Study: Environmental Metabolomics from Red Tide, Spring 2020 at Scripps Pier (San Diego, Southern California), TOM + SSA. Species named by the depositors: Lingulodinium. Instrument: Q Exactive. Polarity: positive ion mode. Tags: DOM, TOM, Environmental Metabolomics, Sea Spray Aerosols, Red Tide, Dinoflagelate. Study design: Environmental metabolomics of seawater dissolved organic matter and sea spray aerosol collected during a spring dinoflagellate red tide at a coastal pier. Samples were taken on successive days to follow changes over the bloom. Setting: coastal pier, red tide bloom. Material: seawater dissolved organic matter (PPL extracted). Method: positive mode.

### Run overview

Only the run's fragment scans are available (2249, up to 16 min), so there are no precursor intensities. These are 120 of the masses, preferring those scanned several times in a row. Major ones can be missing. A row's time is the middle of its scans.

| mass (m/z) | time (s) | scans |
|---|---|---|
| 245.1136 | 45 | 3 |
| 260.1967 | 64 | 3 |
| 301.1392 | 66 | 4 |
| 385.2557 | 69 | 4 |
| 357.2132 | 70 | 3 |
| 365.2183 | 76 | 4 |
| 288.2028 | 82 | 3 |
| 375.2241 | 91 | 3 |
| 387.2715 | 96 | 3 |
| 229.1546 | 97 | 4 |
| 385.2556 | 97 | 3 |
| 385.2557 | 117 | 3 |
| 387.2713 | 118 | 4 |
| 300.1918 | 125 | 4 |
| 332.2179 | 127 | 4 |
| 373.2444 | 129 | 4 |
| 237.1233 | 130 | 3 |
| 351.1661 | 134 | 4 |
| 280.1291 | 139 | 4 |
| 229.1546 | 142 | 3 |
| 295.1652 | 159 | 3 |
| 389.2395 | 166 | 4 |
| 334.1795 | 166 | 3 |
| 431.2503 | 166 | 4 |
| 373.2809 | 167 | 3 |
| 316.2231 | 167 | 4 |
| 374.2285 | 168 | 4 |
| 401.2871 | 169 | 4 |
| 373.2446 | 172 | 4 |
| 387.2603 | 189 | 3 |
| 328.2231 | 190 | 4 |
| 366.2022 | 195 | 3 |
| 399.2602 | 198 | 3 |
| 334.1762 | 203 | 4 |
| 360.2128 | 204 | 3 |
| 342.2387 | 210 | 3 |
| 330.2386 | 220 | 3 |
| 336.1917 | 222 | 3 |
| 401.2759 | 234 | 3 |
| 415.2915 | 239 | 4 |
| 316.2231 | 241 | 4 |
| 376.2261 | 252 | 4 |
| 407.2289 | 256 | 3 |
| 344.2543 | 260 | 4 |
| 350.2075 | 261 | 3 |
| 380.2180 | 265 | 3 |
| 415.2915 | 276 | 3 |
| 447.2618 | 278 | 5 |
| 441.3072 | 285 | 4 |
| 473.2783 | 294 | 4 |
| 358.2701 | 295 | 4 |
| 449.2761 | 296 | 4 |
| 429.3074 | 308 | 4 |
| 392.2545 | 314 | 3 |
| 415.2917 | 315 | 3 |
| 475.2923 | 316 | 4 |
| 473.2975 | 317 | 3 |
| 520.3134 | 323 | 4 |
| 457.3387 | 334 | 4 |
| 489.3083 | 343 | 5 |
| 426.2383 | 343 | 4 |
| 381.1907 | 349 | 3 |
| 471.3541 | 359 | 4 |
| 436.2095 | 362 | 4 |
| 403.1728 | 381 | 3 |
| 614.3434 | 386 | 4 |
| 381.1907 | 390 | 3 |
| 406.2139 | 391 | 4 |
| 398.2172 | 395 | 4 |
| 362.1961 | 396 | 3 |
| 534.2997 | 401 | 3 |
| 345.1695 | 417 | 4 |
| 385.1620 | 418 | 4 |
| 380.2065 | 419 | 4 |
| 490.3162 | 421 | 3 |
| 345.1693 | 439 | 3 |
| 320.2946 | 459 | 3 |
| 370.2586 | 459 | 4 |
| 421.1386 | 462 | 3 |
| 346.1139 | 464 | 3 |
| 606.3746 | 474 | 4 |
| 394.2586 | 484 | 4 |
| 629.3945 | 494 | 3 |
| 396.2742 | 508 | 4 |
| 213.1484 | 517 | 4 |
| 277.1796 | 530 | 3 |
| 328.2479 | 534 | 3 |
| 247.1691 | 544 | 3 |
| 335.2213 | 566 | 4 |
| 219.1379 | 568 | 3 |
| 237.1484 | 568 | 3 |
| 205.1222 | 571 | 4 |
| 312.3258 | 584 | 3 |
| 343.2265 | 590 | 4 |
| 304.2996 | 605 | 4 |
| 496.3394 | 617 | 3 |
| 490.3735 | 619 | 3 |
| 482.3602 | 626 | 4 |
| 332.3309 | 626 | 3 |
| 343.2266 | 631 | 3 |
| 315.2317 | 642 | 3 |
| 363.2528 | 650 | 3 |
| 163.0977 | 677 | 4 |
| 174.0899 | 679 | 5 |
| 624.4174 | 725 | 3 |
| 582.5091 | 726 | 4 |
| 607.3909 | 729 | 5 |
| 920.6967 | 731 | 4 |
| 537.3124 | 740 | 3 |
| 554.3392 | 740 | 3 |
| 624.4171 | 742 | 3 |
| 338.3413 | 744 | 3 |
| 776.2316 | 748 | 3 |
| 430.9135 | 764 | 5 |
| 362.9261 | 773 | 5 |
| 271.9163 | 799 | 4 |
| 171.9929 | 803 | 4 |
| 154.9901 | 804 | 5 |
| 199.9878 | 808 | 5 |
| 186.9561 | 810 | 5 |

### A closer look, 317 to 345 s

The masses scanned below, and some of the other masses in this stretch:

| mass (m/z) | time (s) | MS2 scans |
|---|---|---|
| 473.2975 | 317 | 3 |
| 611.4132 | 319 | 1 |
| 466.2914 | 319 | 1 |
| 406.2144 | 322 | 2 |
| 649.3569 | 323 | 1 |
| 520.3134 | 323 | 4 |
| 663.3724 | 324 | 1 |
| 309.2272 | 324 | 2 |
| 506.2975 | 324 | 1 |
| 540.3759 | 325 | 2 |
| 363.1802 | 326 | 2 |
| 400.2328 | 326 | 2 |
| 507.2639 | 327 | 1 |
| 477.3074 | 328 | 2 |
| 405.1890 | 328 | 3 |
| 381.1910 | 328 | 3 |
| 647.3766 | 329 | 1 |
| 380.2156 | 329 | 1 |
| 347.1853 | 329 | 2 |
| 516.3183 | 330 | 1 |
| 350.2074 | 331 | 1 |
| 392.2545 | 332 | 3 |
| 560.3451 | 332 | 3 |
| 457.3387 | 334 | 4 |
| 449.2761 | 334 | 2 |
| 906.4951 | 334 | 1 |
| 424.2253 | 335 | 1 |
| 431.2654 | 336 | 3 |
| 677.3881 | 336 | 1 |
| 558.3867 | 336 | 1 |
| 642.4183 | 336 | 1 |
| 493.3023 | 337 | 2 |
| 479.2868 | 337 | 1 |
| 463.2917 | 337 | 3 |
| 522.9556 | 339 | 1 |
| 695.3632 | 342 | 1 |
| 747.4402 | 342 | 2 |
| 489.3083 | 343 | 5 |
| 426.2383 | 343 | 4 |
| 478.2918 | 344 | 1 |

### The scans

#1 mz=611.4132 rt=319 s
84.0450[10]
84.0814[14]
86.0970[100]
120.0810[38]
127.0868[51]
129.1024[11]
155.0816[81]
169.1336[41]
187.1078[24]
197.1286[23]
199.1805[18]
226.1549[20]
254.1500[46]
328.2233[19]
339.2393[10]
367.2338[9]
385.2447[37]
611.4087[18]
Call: Ion C30H55N6O7+, likely [M+H]+ of C30H54N6O7; structure open. A better scan would help confirm this.
Annotated peaks:
611.4087 = C30H55N6O7+ precursor
385.2447 = C18H33N4O5+
367.2338 = C18H31N4O4+
328.2233 = C16H30N3O4+
254.1500 = C12H20N3O3+
226.1549 = C11H20N3O2+
199.1805 = C11H23N2O+
197.1286 = C10H17N2O2+
187.1078 = C8H15N2O3+
169.1336 = C9H17N2O+
155.0816 = C7H11N2O2+
127.0868 = C6H11N2O+
86.0970 = C5H12N+
84.0814 = C5H10N+
84.0450 = C4H6NO+

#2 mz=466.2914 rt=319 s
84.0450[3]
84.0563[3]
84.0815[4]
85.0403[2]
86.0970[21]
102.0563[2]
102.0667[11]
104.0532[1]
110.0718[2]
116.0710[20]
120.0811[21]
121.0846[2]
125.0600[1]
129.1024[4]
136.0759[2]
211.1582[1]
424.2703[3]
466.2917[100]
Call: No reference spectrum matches. Candidate ion formulas, none certain: C24H40N3O6+ 0.13. Fragments with one fitting formula: 136.0759 C8H10NO+, 125.0600 C7H9O2+, 116.0710 C5H10NO2+, 110.0718 C5H8N3+, 102.0667 C3H8N3O+, 86.0970 C5H12N+, 84.0563 C3H6N3+. Often a marker: 86.0970 (leucine or isoleucine immonium); isomers are possible.

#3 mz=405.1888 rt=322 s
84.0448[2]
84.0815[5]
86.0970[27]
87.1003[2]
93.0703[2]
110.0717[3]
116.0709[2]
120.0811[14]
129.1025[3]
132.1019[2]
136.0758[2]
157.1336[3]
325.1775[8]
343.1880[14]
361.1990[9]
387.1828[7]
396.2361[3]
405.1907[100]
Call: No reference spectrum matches. No formula scored well. Precursor loses CO2 to 361.1990. Fragments with one fitting formula: 157.1336 C8H17N2O+, 136.0758 C8H10NO+, 132.1019 C6H14NO2+, 116.0709 C5H10NO2+, 110.0717 C5H8N3+, 93.0703 C7H9+, 86.0970 C5H12N+, 84.0448 C4H6NO+. Often a marker: 86.0970 (leucine or isoleucine immonium); isomers are possible.

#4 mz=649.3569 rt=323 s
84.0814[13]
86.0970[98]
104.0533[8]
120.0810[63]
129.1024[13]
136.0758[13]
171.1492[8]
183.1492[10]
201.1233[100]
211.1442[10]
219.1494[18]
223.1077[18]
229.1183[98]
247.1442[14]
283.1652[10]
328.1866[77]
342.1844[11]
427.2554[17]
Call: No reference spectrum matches. No formula scored well. Fragments with one fitting formula: 171.1492 C9H19N2O+, 136.0758 C8H10NO+, 86.0970 C5H12N+, 84.0814 C5H10N+.

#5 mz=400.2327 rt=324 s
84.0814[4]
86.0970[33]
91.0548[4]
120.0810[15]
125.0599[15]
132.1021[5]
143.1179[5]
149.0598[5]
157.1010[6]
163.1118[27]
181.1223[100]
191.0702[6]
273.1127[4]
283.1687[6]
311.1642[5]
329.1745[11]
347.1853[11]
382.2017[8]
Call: Best ion formula, uncertain: C20H34NO7+. A better scan would help confirm this.
Annotated peaks:
347.1853 = C20H27O5+ (loss of 2 H2O + NH3)
329.1745 = C20H25O4+
311.1642 = C20H23O3+
191.0702 = C11H11O3+
181.1223 = C11H17O2+
163.1118 = C11H15O+
157.1010 = C12H13+
149.0598 = C9H9O2+
125.0599 = C7H9O2+
91.0548 = C7H7+

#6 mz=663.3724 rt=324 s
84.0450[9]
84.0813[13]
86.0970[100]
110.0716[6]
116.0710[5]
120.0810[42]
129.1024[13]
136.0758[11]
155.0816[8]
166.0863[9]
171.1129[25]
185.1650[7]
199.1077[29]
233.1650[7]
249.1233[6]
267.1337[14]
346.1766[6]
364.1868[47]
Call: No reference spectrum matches. No formula scored well. Fragments with one fitting formula: 171.1129 C8H15N2O2+, 155.0816 C7H11N2O2+, 136.0758 C8H10NO+, 116.0710 C5H10NO2+, 110.0716 C5H8N3+, 86.0970 C5H12N+, 84.0813 C5H10N+, 84.0450 C4H6NO+. Often a marker: 86.0970 (leucine or isoleucine immonium); isomers are possible.

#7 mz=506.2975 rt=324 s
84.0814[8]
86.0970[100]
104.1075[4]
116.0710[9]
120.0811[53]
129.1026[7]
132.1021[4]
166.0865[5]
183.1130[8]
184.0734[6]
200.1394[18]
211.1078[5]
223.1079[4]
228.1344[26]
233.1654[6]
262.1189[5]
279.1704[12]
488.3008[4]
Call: Ion C25H40N5O6+, likely [M+H]+ of C25H39N5O6; structure open.
Annotated peaks:
279.1704 = C15H23N2O3+
262.1189 = C13H16N3O3+
233.1654 = C14H21N2O+
228.1344 = C10H18N3O3+
223.1079 = C11H15N2O3+
211.1078 = C10H15N2O3+
200.1394 = C9H18N3O2+
183.1130 = C9H15N2O2+
166.0865 = C9H12NO2+
132.1021 = C6H14NO2+
116.0710 = C5H10NO2+
104.1075 = C5H14NO+
86.0970 = C5H12N+
84.0814 = C5H10N+

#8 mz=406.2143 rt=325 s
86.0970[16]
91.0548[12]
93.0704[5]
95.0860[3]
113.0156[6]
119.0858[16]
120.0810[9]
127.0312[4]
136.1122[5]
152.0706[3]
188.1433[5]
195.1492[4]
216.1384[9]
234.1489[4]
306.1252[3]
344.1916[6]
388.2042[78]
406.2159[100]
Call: Ion C23H33ClNO3+, likely [M+H]+ of C23H32ClNO3; structure open.
Annotated peaks:
406.2159 = C23H33ClNO3+ precursor
388.2042 = C23H31ClNO2+ (loss of H2O)
234.1489 = C14H20NO2+ (loss of C9H13ClO)
216.1384 = C14H18NO+ (loss of C9H15ClO2)
188.1433 = C13H18N+
136.1122 = C9H14N+
127.0312 = C7H8Cl+
119.0858 = C9H11+
113.0156 = C6H6Cl+
95.0860 = C7H11+
93.0704 = C7H9+
91.0548 = C7H7+
86.0970 = C5H12N+
Candidates for C23H32ClNO3 [M+H]+, with the chance of each:
halichlorine, CC1C=CC(O)C=C(Cl)CCOC(=O)C2=CCC3CCCC4(CCCC14)N3C2 (19%)
other (81%)

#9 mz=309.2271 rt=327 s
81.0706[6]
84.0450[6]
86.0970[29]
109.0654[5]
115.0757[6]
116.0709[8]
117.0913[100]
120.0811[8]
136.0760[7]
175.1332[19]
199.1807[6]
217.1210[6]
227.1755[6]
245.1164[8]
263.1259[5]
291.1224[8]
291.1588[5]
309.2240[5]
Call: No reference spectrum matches. No formula scored well. Fragments with one fitting formula: 136.0760 C8H10NO+, 117.0913 C6H13O2+, 116.0709 C5H10NO2+, 109.0654 C7H9O+, 86.0970 C5H12N+, 84.0450 C4H6NO+. Often a marker: 86.0970 (leucine or isoleucine immonium); isomers are possible.

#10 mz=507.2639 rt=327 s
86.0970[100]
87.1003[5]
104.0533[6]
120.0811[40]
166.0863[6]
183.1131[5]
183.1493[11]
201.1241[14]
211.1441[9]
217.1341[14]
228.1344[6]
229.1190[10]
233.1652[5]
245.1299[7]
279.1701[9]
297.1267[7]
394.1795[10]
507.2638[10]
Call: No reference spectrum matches. No formula scored well. Fragments with one fitting formula: 86.0970 C5H12N+. Often a marker: 86.0970 (leucine or isoleucine immonium); isomers are possible.

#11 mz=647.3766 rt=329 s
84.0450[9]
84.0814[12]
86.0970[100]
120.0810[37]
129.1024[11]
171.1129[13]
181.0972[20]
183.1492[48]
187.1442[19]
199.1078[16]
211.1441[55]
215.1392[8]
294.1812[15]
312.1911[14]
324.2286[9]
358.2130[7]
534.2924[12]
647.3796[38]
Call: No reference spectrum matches. No formula scored well. Fragments with one fitting formula: 171.1129 C8H15N2O2+, 86.0970 C5H12N+, 84.0814 C5H10N+, 84.0450 C4H6NO+.

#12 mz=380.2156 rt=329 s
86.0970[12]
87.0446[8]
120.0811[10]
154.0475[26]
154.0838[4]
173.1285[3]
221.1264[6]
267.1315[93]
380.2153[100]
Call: Ion C17H31N3NaO5+, likely [M+Na]+ of C17H31N3O5; structure open.
Annotated peaks:
380.2153 = C17H31N3NaO5+ precursor
267.1315 = C11H20N2NaO4+ (loss of C6H11NO)
221.1264 = C10H18N2NaO2+ (loss of C7H13NO3)
154.0838 = C6H13NNaO2+
154.0475 = C5H9NNaO3+
87.0446 = C4H7O2+
86.0970 = C5H12N+

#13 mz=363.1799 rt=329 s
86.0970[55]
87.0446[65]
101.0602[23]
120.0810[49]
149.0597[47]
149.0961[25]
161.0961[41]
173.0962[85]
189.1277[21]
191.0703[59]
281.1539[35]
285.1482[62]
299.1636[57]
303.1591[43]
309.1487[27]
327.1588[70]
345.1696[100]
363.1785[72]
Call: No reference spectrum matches. No formula scored well. Precursor loses H2O to 345.1696, 2 H2O to 327.1588, C2H4O2 to 303.1591, CH2O2 + H2O to 299.1636. Fragments with one fitting formula: 161.0961 C11H13O+, 149.0961 C10H13O+, 101.0602 C5H9O2+, 87.0446 C4H7O2+, 86.0970 C5H12N+. Often a marker: 86.0970 (leucine or isoleucine immonium); isomers are possible.

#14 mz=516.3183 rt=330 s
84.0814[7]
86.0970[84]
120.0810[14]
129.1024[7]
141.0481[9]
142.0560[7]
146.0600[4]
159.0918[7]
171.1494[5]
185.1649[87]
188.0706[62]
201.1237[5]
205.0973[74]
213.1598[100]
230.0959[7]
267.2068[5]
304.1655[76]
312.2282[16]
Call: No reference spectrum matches. No formula scored well. Fragments with one fitting formula: 159.0918 C10H11N2+, 86.0970 C5H12N+, 84.0814 C5H10N+.

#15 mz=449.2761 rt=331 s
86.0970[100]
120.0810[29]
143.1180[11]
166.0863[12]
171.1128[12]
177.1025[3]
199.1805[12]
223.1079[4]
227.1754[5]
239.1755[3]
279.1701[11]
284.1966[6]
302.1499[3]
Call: Tentatively CC(C)CC(N)C(=O)NC(CC(C)C)C(=O)NCC(=O)NC(Cc1ccccc1)C(=O)O or a related isomer (C23H36N4O5, [M+H]+).
Annotated peaks:
284.1966 = C14H26N3O3+ (loss of C9H11NO2)
279.1701 = C15H23N2O3+ (loss of C8H14N2O2)
227.1754 = C12H23N2O2+
223.1079 = C11H15N2O3+
199.1805 = C11H23N2O+
171.1128 = C8H15N2O2+
166.0863 = C9H12NO2+
143.1180 = C7H15N2O+
86.0970 = C5H12N+

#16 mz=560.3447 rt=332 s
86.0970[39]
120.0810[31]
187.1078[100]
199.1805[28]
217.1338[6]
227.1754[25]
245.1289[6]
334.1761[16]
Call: Ion C29H46N5O6+, likely [M+H]+ of C29H45N5O6; structure open. A better scan would help confirm this.
Annotated peaks:
334.1761 = C17H24N3O4+
245.1289 = C14H17N2O2+
227.1754 = C12H23N2O2+
217.1338 = C13H17N2O+
199.1805 = C11H23N2O+
187.1078 = C8H15N2O3+
86.0970 = C5H12N+

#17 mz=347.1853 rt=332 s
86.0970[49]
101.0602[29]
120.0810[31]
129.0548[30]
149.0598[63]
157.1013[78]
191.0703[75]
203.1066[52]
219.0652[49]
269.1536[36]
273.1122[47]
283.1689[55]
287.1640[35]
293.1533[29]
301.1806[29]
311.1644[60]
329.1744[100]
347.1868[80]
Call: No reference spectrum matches. No formula scored well. Precursor loses 2 H2O to 311.1644, 3 H2O to 293.1533, C2H4O2 to 287.1640, CH2O2 + H2O to 283.1689. Fragments with one fitting formula: 157.1013 C12H13+, 129.0548 C6H9O3+, 101.0602 C5H9O2+, 86.0970 C5H12N+. Often a marker: 86.0970 (leucine or isoleucine immonium); isomers are possible.

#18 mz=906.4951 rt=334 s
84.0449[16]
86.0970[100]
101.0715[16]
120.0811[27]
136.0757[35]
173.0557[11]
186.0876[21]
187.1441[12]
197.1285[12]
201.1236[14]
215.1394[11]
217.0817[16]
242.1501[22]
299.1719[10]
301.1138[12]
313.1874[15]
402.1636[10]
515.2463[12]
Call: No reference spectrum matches. No formula scored well. Fragments with one fitting formula: 173.0557 C6H9N2O4+, 136.0757 C8H10NO+, 101.0715 C4H9N2O+, 86.0970 C5H12N+, 84.0449 C4H6NO+. Often a marker: 136.0757 (tyrosine immonium), 86.0970 (leucine or isoleucine immonium), 84.0449 (glutamate or glutamine fragment); isomers are possible.

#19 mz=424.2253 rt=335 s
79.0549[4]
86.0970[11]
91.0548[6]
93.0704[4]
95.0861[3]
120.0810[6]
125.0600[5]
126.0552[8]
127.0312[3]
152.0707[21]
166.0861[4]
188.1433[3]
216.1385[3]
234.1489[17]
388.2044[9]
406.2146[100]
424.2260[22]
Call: Ion C23H35ClNO4+, likely [M+H]+ of C23H34ClNO4; structure open.
Annotated peaks:
424.2260 = C23H35ClNO4+ precursor
406.2146 = C23H33ClNO3+ (loss of H2O)
388.2044 = C23H31ClNO2+ (loss of 2 H2O)
234.1489 = C14H20NO2+ (loss of C9H15ClO2)
152.0707 = C8H10NO2+
126.0552 = C6H8NO2+
125.0600 = C7H9O2+
93.0704 = C7H9+
91.0548 = C7H7+
86.0970 = C5H12N+

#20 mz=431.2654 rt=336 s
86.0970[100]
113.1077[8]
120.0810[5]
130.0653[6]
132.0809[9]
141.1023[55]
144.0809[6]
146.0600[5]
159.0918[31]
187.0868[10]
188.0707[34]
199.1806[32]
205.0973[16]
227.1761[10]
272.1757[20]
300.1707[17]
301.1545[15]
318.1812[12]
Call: Ion C23H35N4O4+, likely [M+H]+ of C23H34N4O4; structure open.
Annotated peaks:
318.1812 = C17H24N3O3+ (loss of C6H11NO)
301.1545 = C17H21N2O3+ (loss of C6H14N2O)
300.1707 = C17H22N3O2+ (loss of C6H13NO2)
272.1757 = C16H22N3O+ (loss of C7H13NO3)
227.1761 = C12H23N2O2+
205.0973 = C11H13N2O2+
199.1806 = C11H23N2O+
188.0707 = C11H10NO2+
187.0868 = C11H11N2O+
159.0918 = C10H11N2+
146.0600 = C9H8NO+
144.0809 = C10H10N+
141.1023 = C7H13N2O+
132.0809 = C9H10N+
130.0653 = C9H8N+
113.1077 = C6H13N2+
86.0970 = C5H12N+
Candidates for C23H34N4O4 [M+H]+, with the chance of each:
CC(C)CC(N)C(=O)NC(CC(C)C)C(=O)NC(Cc1c[nH]c2ccccc12)C(=O)O (17%)
CCC(C)C(N)C(=O)NC(CC(C)C)C(=O)NC(Cc1c[nH]c2ccccc12)C(=O)O (12%)
CCC(C)C(NC(=O)C(N)CC(C)C)C(=O)NC(Cc1c[nH]c2ccccc12)C(=O)O (10%)
CCC(C)C(N)C(=O)NC(C(=O)NC(Cc1c[nH]c2ccccc12)C(=O)O)C(C)CC (8%)
other (53%)

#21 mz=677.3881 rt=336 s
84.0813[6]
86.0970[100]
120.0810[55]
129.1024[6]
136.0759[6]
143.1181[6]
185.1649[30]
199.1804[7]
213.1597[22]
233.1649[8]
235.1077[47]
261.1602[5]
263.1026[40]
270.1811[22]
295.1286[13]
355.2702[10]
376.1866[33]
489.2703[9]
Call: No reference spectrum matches. No formula scored well. Fragments with one fitting formula: 143.1181 C7H15N2O+, 136.0759 C8H10NO+, 86.0970 C5H12N+, 84.0813 C5H10N+.

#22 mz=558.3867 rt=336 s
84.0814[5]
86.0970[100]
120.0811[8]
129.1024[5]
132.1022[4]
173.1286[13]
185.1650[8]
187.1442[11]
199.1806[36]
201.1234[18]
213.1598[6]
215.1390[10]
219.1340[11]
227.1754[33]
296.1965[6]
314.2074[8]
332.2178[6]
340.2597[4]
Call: Tentatively CCC(C)C(NC(=O)C(N)CC(C)C)C(=O)NC(CO)C(=O)NC(CC(C)C)C(=O)NC(CC(C)C)C(=O)O or a related isomer (C27H51N5O7, [M+H]+).
Annotated peaks:
332.2178 = C15H30N3O5+
314.2074 = C15H28N3O4+
296.1965 = C15H26N3O3+
227.1754 = C12H23N2O2+
219.1340 = C9H19N2O4+
215.1390 = C10H19N2O3+
213.1598 = C11H21N2O2+
201.1234 = C9H17N2O3+
199.1806 = C11H23N2O+
187.1442 = C9H19N2O2+
185.1650 = C10H21N2O+
173.1286 = C8H17N2O2+
132.1022 = C6H14NO2+
86.0970 = C5H12N+
84.0814 = C5H10N+

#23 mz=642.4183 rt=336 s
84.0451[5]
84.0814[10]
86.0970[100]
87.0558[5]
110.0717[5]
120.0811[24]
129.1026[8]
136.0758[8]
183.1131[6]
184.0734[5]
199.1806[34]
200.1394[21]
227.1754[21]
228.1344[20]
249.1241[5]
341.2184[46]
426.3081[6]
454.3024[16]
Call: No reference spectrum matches. No formula scored well. Fragments with one fitting formula: 136.0758 C8H10NO+, 87.0558 C3H7N2O+, 86.0970 C5H12N+, 84.0814 C5H10N+.

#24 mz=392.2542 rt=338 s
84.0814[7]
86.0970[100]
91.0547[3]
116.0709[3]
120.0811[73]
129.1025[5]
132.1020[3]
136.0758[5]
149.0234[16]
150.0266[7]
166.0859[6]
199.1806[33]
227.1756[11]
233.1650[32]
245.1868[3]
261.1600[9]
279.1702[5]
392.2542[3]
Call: Ion C21H34N3O4+, likely [M+H]+ of C21H33N3O4; structure open.
Annotated peaks:
392.2542 = C21H34N3O4+ precursor
279.1702 = C15H23N2O3+ (loss of C6H11NO)
261.1600 = C15H21N2O2+ (loss of C6H13NO2)
233.1650 = C14H21N2O+ (loss of C7H13NO3)
227.1756 = C12H23N2O2+ (loss of C9H11NO2)
199.1806 = C11H23N2O+ (loss of C10H11NO3)
166.0859 = C9H12NO2+
149.0234 = C8H5O3+
136.0758 = C8H10NO+
86.0970 = C5H12N+
84.0814 = C5H10N+
Candidates for C21H33N3O4 [M+H]+, with the chance of each:
Ile-Phe-Ile, CCC(C)C(N)C(=O)NC(Cc1ccccc1)C(=O)NC(C(=O)O)C(C)CC (9%)
Leu-Phe-Ile, CCC(C)C(NC(=O)C(Cc1ccccc1)NC(=O)C(N)CC(C)C)C(=O)O (7%)
Leu-Phe-Leu, CC(C)CC(N)C(=O)NC(Cc1ccccc1)C(=O)NC(CC(C)C)C(=O)O (5%)
Ile-Phe-Leu, CCC(C)C(N)C(=O)NC(Cc1ccccc1)C(=O)NC(CC(C)C)C(=O)O (3%)
other (76%)

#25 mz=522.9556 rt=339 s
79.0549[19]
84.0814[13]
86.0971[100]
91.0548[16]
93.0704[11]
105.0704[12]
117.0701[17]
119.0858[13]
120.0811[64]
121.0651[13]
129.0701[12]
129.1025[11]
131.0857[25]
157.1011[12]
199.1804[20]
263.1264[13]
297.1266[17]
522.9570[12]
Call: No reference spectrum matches. No formula scored well. Fragments with one fitting formula: 157.1011 C12H13+, 131.0857 C10H11+, 129.0701 C10H9+, 121.0651 C8H9O+, 119.0858 C9H11+, 117.0701 C9H9+, 105.0704 C8H9+, 93.0704 C7H9+, 91.0548 C7H7+, 86.0971 C5H12N+. Often a marker: 91.0548 (benzyl or tropylium), 86.0971 (leucine or isoleucine immonium); isomers are possible.

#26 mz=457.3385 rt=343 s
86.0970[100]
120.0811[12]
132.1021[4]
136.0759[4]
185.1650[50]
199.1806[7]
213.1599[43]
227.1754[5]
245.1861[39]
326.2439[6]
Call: Ion C23H45N4O5+, likely [M+H]+ of C23H44N4O5; structure open.
Annotated peaks:
326.2439 = C17H32N3O3+ (loss of C6H13NO2)
245.1861 = C12H25N2O3+
227.1754 = C12H23N2O2+
213.1599 = C11H21N2O2+
199.1806 = C11H23N2O+
185.1650 = C10H21N2O+
86.0970 = C5H12N+

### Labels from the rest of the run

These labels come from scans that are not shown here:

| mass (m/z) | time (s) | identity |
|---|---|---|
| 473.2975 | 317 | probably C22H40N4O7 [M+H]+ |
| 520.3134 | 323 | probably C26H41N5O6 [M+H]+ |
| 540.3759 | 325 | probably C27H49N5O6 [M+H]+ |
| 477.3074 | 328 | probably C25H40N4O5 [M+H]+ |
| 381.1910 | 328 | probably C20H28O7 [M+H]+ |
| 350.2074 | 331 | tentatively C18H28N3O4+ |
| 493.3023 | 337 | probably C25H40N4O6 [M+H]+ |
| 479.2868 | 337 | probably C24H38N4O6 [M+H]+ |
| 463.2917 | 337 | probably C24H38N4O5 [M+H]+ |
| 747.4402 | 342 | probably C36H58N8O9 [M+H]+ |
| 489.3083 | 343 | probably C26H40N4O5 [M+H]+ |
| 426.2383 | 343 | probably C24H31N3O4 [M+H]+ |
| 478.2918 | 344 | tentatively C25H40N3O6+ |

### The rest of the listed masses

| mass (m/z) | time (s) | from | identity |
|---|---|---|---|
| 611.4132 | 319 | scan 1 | probably C30H54N6O7 [M+H]+ |
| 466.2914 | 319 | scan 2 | unknown |
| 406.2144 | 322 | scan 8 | probably C23H32ClNO3 [M+H]+ |
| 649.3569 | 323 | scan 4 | unknown |
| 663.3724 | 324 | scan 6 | unknown |
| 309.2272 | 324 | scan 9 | unknown |
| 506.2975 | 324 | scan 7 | probably C25H39N5O6 [M+H]+ |
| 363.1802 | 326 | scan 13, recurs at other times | unknown (perhaps background, or a peak's tail) |
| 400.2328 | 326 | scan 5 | tentatively C20H34NO7+ |
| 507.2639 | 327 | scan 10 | unknown |
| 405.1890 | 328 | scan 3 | unknown |
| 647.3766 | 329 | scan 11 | unknown |
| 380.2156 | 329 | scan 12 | probably C17H31N3O5 [M+Na]+ |
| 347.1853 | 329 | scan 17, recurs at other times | unknown (perhaps background, or a peak's tail) |
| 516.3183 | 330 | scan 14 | unknown |
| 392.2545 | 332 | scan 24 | probably C21H33N3O4 [M+H]+ |
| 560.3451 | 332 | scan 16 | probably C29H45N5O6 [M+H]+ |
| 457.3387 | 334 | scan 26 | probably C23H44N4O5 [M+H]+ |
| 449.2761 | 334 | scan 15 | tentatively CC(C)CC(N)C(=O)NC(CC(C)C)C(=O)NCC(=O)NC(Cc1ccccc1)C(=O)O or an isomer, C23H36N4O5 [M+H]+ |
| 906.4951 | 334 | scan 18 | unknown |
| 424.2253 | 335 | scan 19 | probably C23H34ClNO4 [M+H]+ |
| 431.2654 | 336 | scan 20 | probably C23H34N4O4 [M+H]+ |
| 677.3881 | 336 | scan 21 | unknown |
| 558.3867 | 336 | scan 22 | tentatively CCC(C)C(NC(=O)C(N)CC(C)C)C(=O)NC(CO)C(=O)NC(CC(C)C)C(=O)NC(CC(C)C)C(=O)O or an isomer, C27H51N5O7 [M+H]+ |
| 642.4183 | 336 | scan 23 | unknown |
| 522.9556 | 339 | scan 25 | unknown |
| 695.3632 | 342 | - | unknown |